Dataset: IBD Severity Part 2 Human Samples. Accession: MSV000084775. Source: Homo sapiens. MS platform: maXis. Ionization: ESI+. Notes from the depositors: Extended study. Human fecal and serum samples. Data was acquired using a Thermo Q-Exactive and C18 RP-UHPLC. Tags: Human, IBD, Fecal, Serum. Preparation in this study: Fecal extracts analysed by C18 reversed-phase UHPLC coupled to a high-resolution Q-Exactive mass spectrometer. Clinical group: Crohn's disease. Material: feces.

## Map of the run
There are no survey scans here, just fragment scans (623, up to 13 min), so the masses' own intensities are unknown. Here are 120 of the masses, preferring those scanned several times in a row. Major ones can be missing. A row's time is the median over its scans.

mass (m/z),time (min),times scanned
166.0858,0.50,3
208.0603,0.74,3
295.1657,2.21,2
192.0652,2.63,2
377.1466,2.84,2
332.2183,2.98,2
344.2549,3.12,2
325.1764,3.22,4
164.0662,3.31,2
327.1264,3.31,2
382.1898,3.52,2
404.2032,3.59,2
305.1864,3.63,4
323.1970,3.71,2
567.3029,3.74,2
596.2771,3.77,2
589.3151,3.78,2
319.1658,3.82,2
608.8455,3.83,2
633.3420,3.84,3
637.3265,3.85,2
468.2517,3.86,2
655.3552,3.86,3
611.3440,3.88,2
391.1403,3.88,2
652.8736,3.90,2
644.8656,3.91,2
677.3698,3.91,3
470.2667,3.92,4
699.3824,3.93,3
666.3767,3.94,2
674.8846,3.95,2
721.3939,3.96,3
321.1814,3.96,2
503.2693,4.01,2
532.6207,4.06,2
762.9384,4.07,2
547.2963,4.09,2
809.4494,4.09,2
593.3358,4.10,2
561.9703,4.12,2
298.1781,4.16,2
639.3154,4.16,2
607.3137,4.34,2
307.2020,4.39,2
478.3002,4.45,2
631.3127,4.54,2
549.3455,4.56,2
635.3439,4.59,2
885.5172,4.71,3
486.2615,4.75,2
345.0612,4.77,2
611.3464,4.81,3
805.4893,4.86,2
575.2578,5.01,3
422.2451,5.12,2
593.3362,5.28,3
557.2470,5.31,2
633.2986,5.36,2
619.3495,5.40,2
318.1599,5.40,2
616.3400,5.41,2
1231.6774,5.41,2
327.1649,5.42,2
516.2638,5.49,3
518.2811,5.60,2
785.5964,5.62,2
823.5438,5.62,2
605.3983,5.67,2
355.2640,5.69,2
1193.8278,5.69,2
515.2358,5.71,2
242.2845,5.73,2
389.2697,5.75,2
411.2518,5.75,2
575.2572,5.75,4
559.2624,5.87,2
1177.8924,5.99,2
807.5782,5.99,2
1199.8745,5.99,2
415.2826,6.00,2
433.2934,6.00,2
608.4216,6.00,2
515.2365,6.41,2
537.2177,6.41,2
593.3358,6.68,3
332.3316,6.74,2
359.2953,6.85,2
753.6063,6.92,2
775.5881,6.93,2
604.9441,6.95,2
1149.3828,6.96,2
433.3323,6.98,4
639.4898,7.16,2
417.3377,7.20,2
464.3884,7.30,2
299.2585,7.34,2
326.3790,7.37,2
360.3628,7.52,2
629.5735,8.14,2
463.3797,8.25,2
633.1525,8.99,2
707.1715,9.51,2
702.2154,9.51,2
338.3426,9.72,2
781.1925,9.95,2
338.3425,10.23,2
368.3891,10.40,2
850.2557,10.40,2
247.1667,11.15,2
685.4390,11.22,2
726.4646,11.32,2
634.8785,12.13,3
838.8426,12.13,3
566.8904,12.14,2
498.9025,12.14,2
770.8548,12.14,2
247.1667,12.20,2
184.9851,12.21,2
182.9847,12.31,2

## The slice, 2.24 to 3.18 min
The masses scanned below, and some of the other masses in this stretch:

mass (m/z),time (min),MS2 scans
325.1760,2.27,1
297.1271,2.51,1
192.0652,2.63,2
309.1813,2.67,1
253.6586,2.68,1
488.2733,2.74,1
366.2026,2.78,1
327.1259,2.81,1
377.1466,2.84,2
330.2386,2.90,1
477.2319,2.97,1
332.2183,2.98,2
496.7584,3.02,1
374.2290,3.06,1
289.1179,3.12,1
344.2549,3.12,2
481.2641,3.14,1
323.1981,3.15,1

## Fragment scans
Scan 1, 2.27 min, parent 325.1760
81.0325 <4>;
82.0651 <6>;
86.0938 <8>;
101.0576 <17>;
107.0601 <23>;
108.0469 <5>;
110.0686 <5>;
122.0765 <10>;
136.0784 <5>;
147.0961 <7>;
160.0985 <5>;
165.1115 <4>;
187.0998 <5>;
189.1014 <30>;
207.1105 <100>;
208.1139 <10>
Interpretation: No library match. Candidate ion formulas, none certain: C16H25N2O5+ 0.44. Low-mass fragments fit 82.0651 C5H8N+.

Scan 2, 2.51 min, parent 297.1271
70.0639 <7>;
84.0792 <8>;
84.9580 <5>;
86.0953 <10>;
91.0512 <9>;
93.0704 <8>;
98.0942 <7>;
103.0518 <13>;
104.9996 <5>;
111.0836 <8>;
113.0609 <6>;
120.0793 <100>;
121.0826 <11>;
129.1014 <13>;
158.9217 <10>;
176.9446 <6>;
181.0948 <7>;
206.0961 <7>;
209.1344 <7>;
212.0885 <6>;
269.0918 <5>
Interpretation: Tentatively H-Phe-Met-OH, CSCCC(NC(=O)C(N)Cc1ccccc1)C(=O)O or a related isomer (C14H20N2O3S, [M+H]+). Class: Carboxylic acids and derivatives.
Peaks: 269.0918 C12H17N2O3S+ (loss of C2H4); 209.1344 C13H21S+ (loss of CN2O3); 181.0948 C9H13N2O2+ (loss of C5H8OS); 129.1014 C6H13N2O+ (loss of C8H8O2S); 120.0793 C8H10N+ (loss of C6H11NO3S); 104.9996 C3H5O2S+ (loss of C11H16N2O); 86.0953 C5H12N+; 84.0792 C5H10N+; 70.0639 C4H8N+

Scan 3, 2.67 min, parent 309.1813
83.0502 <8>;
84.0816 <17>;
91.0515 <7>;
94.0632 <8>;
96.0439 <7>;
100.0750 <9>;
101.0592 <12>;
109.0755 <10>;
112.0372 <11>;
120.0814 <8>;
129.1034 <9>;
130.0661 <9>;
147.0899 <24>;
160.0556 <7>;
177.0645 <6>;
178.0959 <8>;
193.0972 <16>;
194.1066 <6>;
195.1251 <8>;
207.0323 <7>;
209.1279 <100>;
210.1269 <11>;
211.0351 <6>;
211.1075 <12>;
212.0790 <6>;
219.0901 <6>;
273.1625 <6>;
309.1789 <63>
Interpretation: Ion formula probably C16H25N2O4+.
Peaks: 309.1789 C16H25N2O4+ precursor; 211.1075 C10H15N2O3+ (loss of C6H10O); 210.1269 C15H16N+; 209.1279 C11H17N2O2+ (loss of C5H8O2); 177.0645 C9H9N2O2+ (loss of C7H16O2); 147.0899 C9H11N2+ (loss of C7H14O4); 112.0372 C5H6NO2+ (loss of C11H19NO2); 109.0755 C6H9N2+; 101.0592 C5H9O2+; 100.0750 C5H10NO+; 96.0439 C5H6NO+; 94.0632 C6H8N+
Possible structures for C16H24N2O4 [M+H]+ (probability): COCC(NC(=O)OC(C)(C)C)C(=O)NCc1ccccc1 (21%); something else (79%)

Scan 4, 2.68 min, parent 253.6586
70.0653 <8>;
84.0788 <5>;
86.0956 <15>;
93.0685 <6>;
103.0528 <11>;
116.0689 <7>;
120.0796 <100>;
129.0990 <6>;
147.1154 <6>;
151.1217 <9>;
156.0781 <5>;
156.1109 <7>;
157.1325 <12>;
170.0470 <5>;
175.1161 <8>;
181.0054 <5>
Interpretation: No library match. No formula scored well.

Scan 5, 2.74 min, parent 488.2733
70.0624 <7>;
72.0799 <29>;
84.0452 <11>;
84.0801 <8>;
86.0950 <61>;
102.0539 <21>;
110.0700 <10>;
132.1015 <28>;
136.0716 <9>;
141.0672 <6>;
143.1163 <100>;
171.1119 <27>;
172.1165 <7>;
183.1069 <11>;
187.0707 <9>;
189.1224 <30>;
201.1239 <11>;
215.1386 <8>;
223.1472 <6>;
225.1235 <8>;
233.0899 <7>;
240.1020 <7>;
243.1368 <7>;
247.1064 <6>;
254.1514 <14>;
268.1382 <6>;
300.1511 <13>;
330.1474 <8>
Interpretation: Ion C21H38N5O8+, likely [M+H]+ of C21H37N5O8; structure open.
Peaks: 254.1514 C17H20NO+; 247.1064 C13H15N2O3+; 243.1368 C16H19O2+; 233.0899 C12H13N2O3+; 223.1472 C17H19+; 215.1386 C10H19N2O3+; 189.1224 C8H17N2O3+; 187.0707 C7H11N2O4+; 183.1069 C4H15N4O4+; 171.1119 C8H15N2O2+; 143.1163 C7H15N2O+; 132.1015 C6H14NO2+; 110.0700 C5H8N3+; 102.0539 C4H8NO2+; 86.0950 C5H12N+; 84.0801 C5H10N+; 72.0799 C4H10N+

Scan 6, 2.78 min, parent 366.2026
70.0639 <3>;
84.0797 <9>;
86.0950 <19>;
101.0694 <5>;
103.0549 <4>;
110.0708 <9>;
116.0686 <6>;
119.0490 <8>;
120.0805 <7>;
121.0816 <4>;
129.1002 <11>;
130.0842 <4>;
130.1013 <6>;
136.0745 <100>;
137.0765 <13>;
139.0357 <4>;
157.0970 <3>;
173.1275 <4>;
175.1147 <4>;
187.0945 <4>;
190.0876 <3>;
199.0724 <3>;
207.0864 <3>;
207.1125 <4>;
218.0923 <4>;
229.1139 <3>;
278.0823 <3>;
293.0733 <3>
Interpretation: Tentatively Tyr-Ala-Leu, CC(C)CC(NC(=O)C(C)NC(=O)C(N)Cc1ccc(O)cc1)C(=O)O or a related isomer (C18H27N3O5, [M+H]+).
Peaks: 207.1125 C11H15N2O2+ (loss of C7H13NO3); 173.1275 C8H17N2O2+ (loss of C10H11NO3); 136.0745 C8H10NO+; 129.1002 C6H13N2O+; 120.0805 C8H10N+; 119.0490 C8H7O+; 116.0686 C5H10NO2+; 110.0708 C5H8N3+; 101.0694 C4H9N2O+; 86.0950 C5H12N+; 84.0797 C5H10N+
Possible structures for C18H27N3O5 [M+H]+ (probability): Tyr-Ala-Leu, CC(C)CC(NC(=O)C(C)NC(=O)C(N)Cc1ccc(O)cc1)C(=O)O (10%); Tyr-Leu-Ala, CC(C)CC(NC(=O)C(N)Cc1ccc(O)cc1)C(=O)NC(C)C(=O)O (4%); something else (86%)

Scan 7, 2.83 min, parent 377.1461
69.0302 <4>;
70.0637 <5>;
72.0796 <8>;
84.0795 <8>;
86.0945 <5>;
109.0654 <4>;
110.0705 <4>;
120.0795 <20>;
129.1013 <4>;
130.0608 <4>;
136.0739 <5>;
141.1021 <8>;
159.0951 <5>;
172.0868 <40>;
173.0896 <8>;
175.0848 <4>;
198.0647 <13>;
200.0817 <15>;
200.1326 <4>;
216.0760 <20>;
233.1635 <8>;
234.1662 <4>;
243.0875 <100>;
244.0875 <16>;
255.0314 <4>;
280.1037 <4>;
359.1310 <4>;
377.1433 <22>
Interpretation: Likely Riboflavin, Cc1cc2nc3c(=O)[nH]c(=O)nc-3n(CC(O)C(O)C(O)CO)c2cc1C (C17H20N4O6, [M+H]+). Class: Pteridines and derivatives.
Peaks: 377.1433 C17H21N4O6+ precursor; 359.1310 C17H19N4O5+ (loss of H2O); 233.1635 C14H21N2O+ (loss of C3N2O5); 216.0760 C11H10N3O2+ (loss of C6H11NO4); 198.0647 C11H8N3O+ (loss of C6H13NO5); 141.1021 C7H13N2O+; 136.0739 C8H10NO+; 130.0608 C4H8N3O2+; 129.1013 C6H13N2O+; 120.0795 C8H10N+; 110.0705 C5H8N3+; 86.0945 C5H12N+; 84.0795 C5H10N+; 72.0796 C4H10N+; 70.0637 C4H8N+
Possible structures for C17H20N4O6 [M+H]+ (probability): Riboflavin, Cc1cc2nc3c(=O)[nH]c(=O)nc-3n(CC(O)C(O)C(O)CO)c2cc1C (88%); something else (12%)

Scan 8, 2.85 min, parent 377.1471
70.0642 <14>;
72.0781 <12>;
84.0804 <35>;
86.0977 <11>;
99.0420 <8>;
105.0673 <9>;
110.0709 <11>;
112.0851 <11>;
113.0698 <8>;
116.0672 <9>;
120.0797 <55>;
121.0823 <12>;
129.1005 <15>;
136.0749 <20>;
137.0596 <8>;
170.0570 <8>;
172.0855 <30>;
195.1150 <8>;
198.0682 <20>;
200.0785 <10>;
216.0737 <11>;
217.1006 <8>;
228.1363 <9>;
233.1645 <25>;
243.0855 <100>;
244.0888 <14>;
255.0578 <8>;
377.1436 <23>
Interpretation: [M+H]+ of C17H20N4O6; best candidate, uncertain: Riboflavin, Cc1cc2nc3c(=O)[nH]c(=O)nc-3n(CC(O)C(O)C(O)CO)c2cc1C. Class: Pteridines and derivatives.
Peaks: 377.1436 C17H21N4O6+ precursor; 255.0578 C10H11N2O6+ (loss of C7H10N2); 233.1645 C14H21N2O+ (loss of C3N2O5); 228.1363 C15H18NO+ (loss of C2H3N3O5); 216.0737 C11H10N3O2+ (loss of C6H11NO4); 195.1150 C15H15+ (loss of C2H6N4O6); 172.0855 C10H10N3+; 137.0596 C8H9O2+; 136.0749 C8H10NO+; 129.1005 C6H13N2O+; 120.0797 C8H10N+; 113.0698 C5H9N2O+; 112.0851 C5H10N3+; 110.0709 C5H8N3+; 84.0804 C5H10N+; 70.0642 C4H8N+
Possible structures for C17H20N4O6 [M+H]+ (probability): Riboflavin, Cc1cc2nc3c(=O)[nH]c(=O)nc-3n(CC(O)C(O)C(O)CO)c2cc1C (58%); Cc1ccc2c(nc3c(=O)[nH]c(=O)nc-3n2CC(O)C(O)C(O)CO)c1C (14%); Cc1ccc2nc3c(=O)[nH]c(=O)nc-3n(CC(O)C(O)C(O)CO)c2c1C (4%); something else (24%)

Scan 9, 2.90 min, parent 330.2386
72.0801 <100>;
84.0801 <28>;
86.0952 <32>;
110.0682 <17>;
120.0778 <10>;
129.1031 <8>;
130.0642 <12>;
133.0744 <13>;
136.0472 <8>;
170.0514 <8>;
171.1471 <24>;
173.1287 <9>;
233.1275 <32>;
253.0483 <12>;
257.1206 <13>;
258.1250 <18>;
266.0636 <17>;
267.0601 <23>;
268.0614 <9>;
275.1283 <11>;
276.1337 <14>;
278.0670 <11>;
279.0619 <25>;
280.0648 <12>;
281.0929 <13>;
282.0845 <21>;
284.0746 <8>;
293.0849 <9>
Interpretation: Composition C16H32N3O4+; not identified further. This scan alone may not settle the call.

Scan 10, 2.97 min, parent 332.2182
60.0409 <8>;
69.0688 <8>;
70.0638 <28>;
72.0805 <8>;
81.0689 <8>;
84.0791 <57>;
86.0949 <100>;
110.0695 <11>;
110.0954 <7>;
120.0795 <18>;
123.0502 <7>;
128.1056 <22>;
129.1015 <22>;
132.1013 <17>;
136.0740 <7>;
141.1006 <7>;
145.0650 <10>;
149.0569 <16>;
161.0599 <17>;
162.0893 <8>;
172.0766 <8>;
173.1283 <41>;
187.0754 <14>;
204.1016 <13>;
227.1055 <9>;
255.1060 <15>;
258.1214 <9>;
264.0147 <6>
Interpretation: Ion C15H30N3O5+, likely [M+H]+ of C15H29N3O5; structure open. Class: Carboxylic acids and derivatives. This scan alone may not settle the call.
Peaks: 204.1016 C12H14NO2+; 173.1283 C8H17N2O2+ (loss of C7H13NO3); 162.0893 C10H12NO+; 141.1006 C7H13N2O+ (loss of C8H17NO4); 136.0740 C8H10NO+; 132.1013 C6H14NO2+; 129.1015 C6H13N2O+; 128.1056 C7H14NO+; 120.0795 C8H10N+; 110.0954 C7H12N+; 110.0695 C5H8N3+; 86.0949 C5H12N+; 84.0791 C5H10N+; 81.0689 C6H9+; 72.0805 C4H10N+; 70.0638 C4H8N+; 69.0688 C5H9+
Possible structures for C15H29N3O5 [M+H]+ (probability): Ser-Ile-Ile, CCC(C)C(NC(=O)C(NC(=O)C(N)CO)C(C)CC)C(=O)O (13%); Ser-Ile-Leu, CCC(C)C(NC(=O)C(N)CO)C(=O)NC(CC(C)C)C(=O)O (8%); Ser-Leu-Leu, CC(C)CC(NC(=O)C(CC(C)C)NC(=O)C(N)CO)C(=O)O (3%); Ser-Leu-Ile, CCC(C)C(NC(=O)C(CC(C)C)NC(=O)C(N)CO)C(=O)O (3%); something else (73%)

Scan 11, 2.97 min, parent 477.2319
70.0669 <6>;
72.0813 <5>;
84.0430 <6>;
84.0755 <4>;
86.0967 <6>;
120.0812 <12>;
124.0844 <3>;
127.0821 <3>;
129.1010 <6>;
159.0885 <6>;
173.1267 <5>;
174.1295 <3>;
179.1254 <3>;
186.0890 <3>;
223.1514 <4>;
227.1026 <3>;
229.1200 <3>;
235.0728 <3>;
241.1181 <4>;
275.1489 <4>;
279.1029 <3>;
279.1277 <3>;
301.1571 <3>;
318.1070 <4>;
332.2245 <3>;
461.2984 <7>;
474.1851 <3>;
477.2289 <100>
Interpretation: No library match. No formula scored well. Low-mass fragments fit 86.0967 C5H12N+, 72.0813 C4H10N+. Possible markers: 86.0967 (leucine or isoleucine immonium).

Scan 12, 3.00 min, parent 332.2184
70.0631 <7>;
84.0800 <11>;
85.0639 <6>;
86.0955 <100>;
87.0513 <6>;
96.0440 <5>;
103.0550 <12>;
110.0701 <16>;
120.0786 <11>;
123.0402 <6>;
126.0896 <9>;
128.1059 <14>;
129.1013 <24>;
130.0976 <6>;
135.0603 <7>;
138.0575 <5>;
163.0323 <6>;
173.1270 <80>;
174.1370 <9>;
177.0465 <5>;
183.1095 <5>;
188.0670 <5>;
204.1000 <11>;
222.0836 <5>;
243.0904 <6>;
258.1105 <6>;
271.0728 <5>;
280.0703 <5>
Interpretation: Ion formula probably C15H30N3O5+.
Peaks: 204.1000 C12H14NO2+; 173.1270 C8H17N2O2+ (loss of C7H13NO3); 163.0323 C4H7N2O5+ (loss of C11H23N); 129.1013 C6H13N2O+; 128.1059 C7H14NO+; 126.0896 C7H12NO+; 123.0402 C2H7N2O4+; 120.0786 C8H10N+; 110.0701 C5H8N3+; 96.0440 C5H6NO+; 86.0955 C5H12N+; 85.0639 C5H9O+; 84.0800 C5H10N+
Possible structures for C15H29N3O5 [M+H]+ (probability): Ser-Leu-Leu, CC(C)CC(NC(=O)C(CC(C)C)NC(=O)C(N)CO)C(=O)O (16%); Ser-Ile-Ile, CCC(C)C(NC(=O)C(NC(=O)C(N)CO)C(C)CC)C(=O)O (13%); Ile-Ser-Ile, CCC(C)C(N)C(=O)NC(CO)C(=O)NC(C(=O)O)C(C)CC (7%); Ser-Ile-Leu, CCC(C)C(NC(=O)C(N)CO)C(=O)NC(CC(C)C)C(=O)O (5%); Leu-Ile-Ser, CCC(C)C(NC(=O)C(N)CC(C)C)C(=O)NC(CO)C(=O)O (4%); something else (55%)

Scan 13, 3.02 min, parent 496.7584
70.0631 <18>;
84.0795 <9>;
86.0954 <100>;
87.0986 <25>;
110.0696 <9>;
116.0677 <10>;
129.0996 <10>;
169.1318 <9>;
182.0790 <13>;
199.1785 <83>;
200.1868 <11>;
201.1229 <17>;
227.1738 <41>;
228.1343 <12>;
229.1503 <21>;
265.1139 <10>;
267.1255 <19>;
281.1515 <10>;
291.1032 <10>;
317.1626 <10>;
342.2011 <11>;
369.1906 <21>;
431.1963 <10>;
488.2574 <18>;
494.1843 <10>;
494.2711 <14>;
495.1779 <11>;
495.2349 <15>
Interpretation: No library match. No formula scored well. Low-mass fragments fit 86.0954 C5H12N+, 84.0795 C5H10N+. Possible markers: 86.0954 (leucine or isoleucine immonium).

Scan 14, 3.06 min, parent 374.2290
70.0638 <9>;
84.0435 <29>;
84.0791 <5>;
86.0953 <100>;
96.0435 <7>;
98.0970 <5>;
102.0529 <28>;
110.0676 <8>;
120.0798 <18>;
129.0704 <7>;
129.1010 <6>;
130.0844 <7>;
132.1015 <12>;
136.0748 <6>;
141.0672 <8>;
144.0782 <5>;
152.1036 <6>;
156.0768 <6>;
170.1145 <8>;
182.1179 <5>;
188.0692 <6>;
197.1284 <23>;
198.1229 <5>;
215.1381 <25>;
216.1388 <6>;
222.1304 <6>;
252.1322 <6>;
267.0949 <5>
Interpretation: Ion formula probably C17H32N3O6+.
Peaks: 222.1304 C9H20NO5+ (loss of C8H12N2O); 215.1381 C10H19N2O3+ (loss of C7H13NO3); 198.1229 C9H16N3O2+ (loss of C8H16O4); 197.1284 C10H17N2O2+ (loss of C7H15NO4); 188.0692 C11H10NO2+; 136.0748 C8H10NO+; 132.1015 C6H14NO2+; 130.0844 C6H12NO2+; 129.1010 C6H13N2O+; 120.0798 C8H10N+; 102.0529 C4H8NO2+; 96.0435 C5H6NO+; 86.0953 C5H12N+; 84.0791 C5H10N+; 84.0435 C4H6NO+; 70.0638 C4H8N+
Possible structures for C17H31N3O6 [M+H]+ (probability): Ile-Glu-Ile, CCC(C)C(N)C(=O)NC(CCC(=O)O)C(=O)NC(C(=O)O)C(C)CC (15%); Ile-Glu-Leu, CCC(C)C(N)C(=O)NC(CCC(=O)O)C(=O)NC(CC(C)C)C(=O)O (8%); Leu-Glu-Ile, CCC(C)C(NC(=O)C(CCC(=O)O)NC(=O)C(N)CC(C)C)C(=O)O (7%); Leu-Glu-Leu, CC(C)CC(N)C(=O)NC(CCC(=O)O)C(=O)NC(CC(C)C)C(=O)O (5%); something else (65%)

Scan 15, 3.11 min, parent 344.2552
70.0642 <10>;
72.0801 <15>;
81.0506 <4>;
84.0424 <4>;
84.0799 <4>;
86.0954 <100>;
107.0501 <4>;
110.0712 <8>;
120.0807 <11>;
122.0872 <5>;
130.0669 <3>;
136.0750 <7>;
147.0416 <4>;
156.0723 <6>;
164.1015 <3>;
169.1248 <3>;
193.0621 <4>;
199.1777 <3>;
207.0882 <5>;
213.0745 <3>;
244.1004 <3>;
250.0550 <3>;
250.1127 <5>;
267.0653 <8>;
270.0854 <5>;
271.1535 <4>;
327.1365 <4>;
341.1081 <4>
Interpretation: Ion formula probably C17H34N3O4+.
Peaks: 136.0750 C8H10NO+; 120.0807 C8H10N+; 110.0712 C5H8N3+; 86.0954 C5H12N+; 72.0801 C4H10N+; 70.0642 C4H8N+
Possible structures for C17H33N3O4 [M+H]+ (probability): Leu-Val-Ile, CCC(C)C(NC(=O)C(NC(=O)C(N)CC(C)C)C(C)C)C(=O)O (6%); Leu-Ile-Val, CCC(C)C(NC(=O)C(N)CC(C)C)C(=O)NC(C(=O)O)C(C)C (6%); Ile-Ile-Val, CCC(C)C(N)C(=O)NC(C(=O)NC(C(=O)O)C(C)C)C(C)CC (4%); something else (84%)

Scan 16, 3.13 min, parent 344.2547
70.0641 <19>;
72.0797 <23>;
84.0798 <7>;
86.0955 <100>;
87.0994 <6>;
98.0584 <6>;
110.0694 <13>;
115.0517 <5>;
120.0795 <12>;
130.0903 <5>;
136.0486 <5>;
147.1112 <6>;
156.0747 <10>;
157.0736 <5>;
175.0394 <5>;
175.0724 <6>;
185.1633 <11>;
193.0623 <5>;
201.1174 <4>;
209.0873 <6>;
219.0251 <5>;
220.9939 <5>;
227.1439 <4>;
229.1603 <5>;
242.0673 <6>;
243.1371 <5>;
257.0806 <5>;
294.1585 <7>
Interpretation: Ion formula probably C17H34N3O4+.
Peaks: 185.1633 C10H21N2O+ (loss of C7H13NO3); 157.0736 C10H9N2+; 156.0747 C6H10N3O2+ (loss of C11H24O2); 147.1112 C6H15N2O2+ (loss of C11H19NO2); 136.0486 C6H6N3O+; 120.0795 C8H10N+; 110.0694 C5H8N3+; 98.0584 C5H8NO+; 86.0955 C5H12N+; 84.0798 C5H10N+; 72.0797 C4H10N+; 70.0641 C4H8N+
Possible structures for C17H33N3O4 [M+H]+ (probability): Leu-Val-Ile, CCC(C)C(NC(=O)C(NC(=O)C(N)CC(C)C)C(C)C)C(=O)O (5%); Leu-Ile-Val, CCC(C)C(NC(=O)C(N)CC(C)C)C(=O)NC(C(=O)O)C(C)C (4%); Ile-Val-Leu, CCC(C)C(N)C(=O)NC(C(=O)NC(CC(C)C)C(=O)O)C(C)C (3%); Val-Ile-Leu, CCC(C)C(NC(=O)C(N)C(C)C)C(=O)NC(CC(C)C)C(=O)O (3%); something else (85%)

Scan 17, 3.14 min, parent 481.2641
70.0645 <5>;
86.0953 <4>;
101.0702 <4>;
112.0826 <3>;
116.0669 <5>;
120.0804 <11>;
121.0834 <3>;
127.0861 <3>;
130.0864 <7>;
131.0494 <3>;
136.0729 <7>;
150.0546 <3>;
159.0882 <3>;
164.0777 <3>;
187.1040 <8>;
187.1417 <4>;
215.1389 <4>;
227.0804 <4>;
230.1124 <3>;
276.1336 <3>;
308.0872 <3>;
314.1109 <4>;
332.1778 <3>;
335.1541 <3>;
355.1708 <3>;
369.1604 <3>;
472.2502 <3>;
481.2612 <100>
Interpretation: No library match. No formula scored well. Low-mass fragments fit 130.0864 C6H12NO2+, 120.0804 C8H10N+, 101.0702 C4H9N2O+, 86.0953 C5H12N+, 70.0645 C4H8N+. Possible markers: 120.0804 (phenylalanine immonium), 86.0953 (leucine or isoleucine immonium), 70.0645 (proline immonium).

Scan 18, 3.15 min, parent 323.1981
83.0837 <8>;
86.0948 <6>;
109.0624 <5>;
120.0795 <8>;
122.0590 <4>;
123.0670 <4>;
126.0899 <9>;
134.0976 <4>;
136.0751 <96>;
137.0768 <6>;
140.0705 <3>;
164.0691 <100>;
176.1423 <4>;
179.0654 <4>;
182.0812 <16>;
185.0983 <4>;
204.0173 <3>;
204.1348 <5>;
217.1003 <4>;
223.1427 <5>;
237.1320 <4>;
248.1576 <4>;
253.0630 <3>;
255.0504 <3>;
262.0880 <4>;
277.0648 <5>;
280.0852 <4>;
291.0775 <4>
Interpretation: Ion formula probably C17H27N2O4+.
Peaks: 223.1427 C12H19N2O2+ (loss of C5H8O2); 164.0691 C9H10NO2+ (loss of C8H17NO2); 136.0751 C8H10NO+ (loss of C9H17NO3); 126.0899 C7H12NO+ (loss of C10H15NO3); 122.0590 C7H8NO+; 120.0795 C8H10N+; 86.0948 C5H12N+; 83.0837 C6H11+

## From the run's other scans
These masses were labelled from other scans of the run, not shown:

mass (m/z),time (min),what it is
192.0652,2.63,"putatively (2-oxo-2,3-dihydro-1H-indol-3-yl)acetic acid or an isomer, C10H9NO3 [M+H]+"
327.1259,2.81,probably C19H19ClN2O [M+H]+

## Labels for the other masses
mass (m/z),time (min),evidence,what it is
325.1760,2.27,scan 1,unassigned
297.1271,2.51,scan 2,"tentatively H-Phe-Met-OH or an isomer, C14H20N2O3S [M+H]+"
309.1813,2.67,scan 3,tentatively C16H25N2O4+
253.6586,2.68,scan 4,unassigned
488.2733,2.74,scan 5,probably C21H37N5O8 [M+H]+
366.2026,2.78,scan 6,"tentatively Tyr-Ala-Leu or an isomer, C18H27N3O5 [M+H]+"
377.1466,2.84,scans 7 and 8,"likely Riboflavin, C17H20N4O6 [M+H]+"
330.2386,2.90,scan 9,probably C16H32N3O4+
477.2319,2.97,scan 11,unassigned
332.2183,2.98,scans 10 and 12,probably C15H29N3O5 [M+H]+
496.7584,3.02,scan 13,unassigned
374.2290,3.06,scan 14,tentatively C17H32N3O6+
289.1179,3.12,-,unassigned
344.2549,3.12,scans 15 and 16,tentatively C17H34N3O4+
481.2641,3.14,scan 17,unassigned
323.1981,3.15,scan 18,tentatively C17H27N2O4+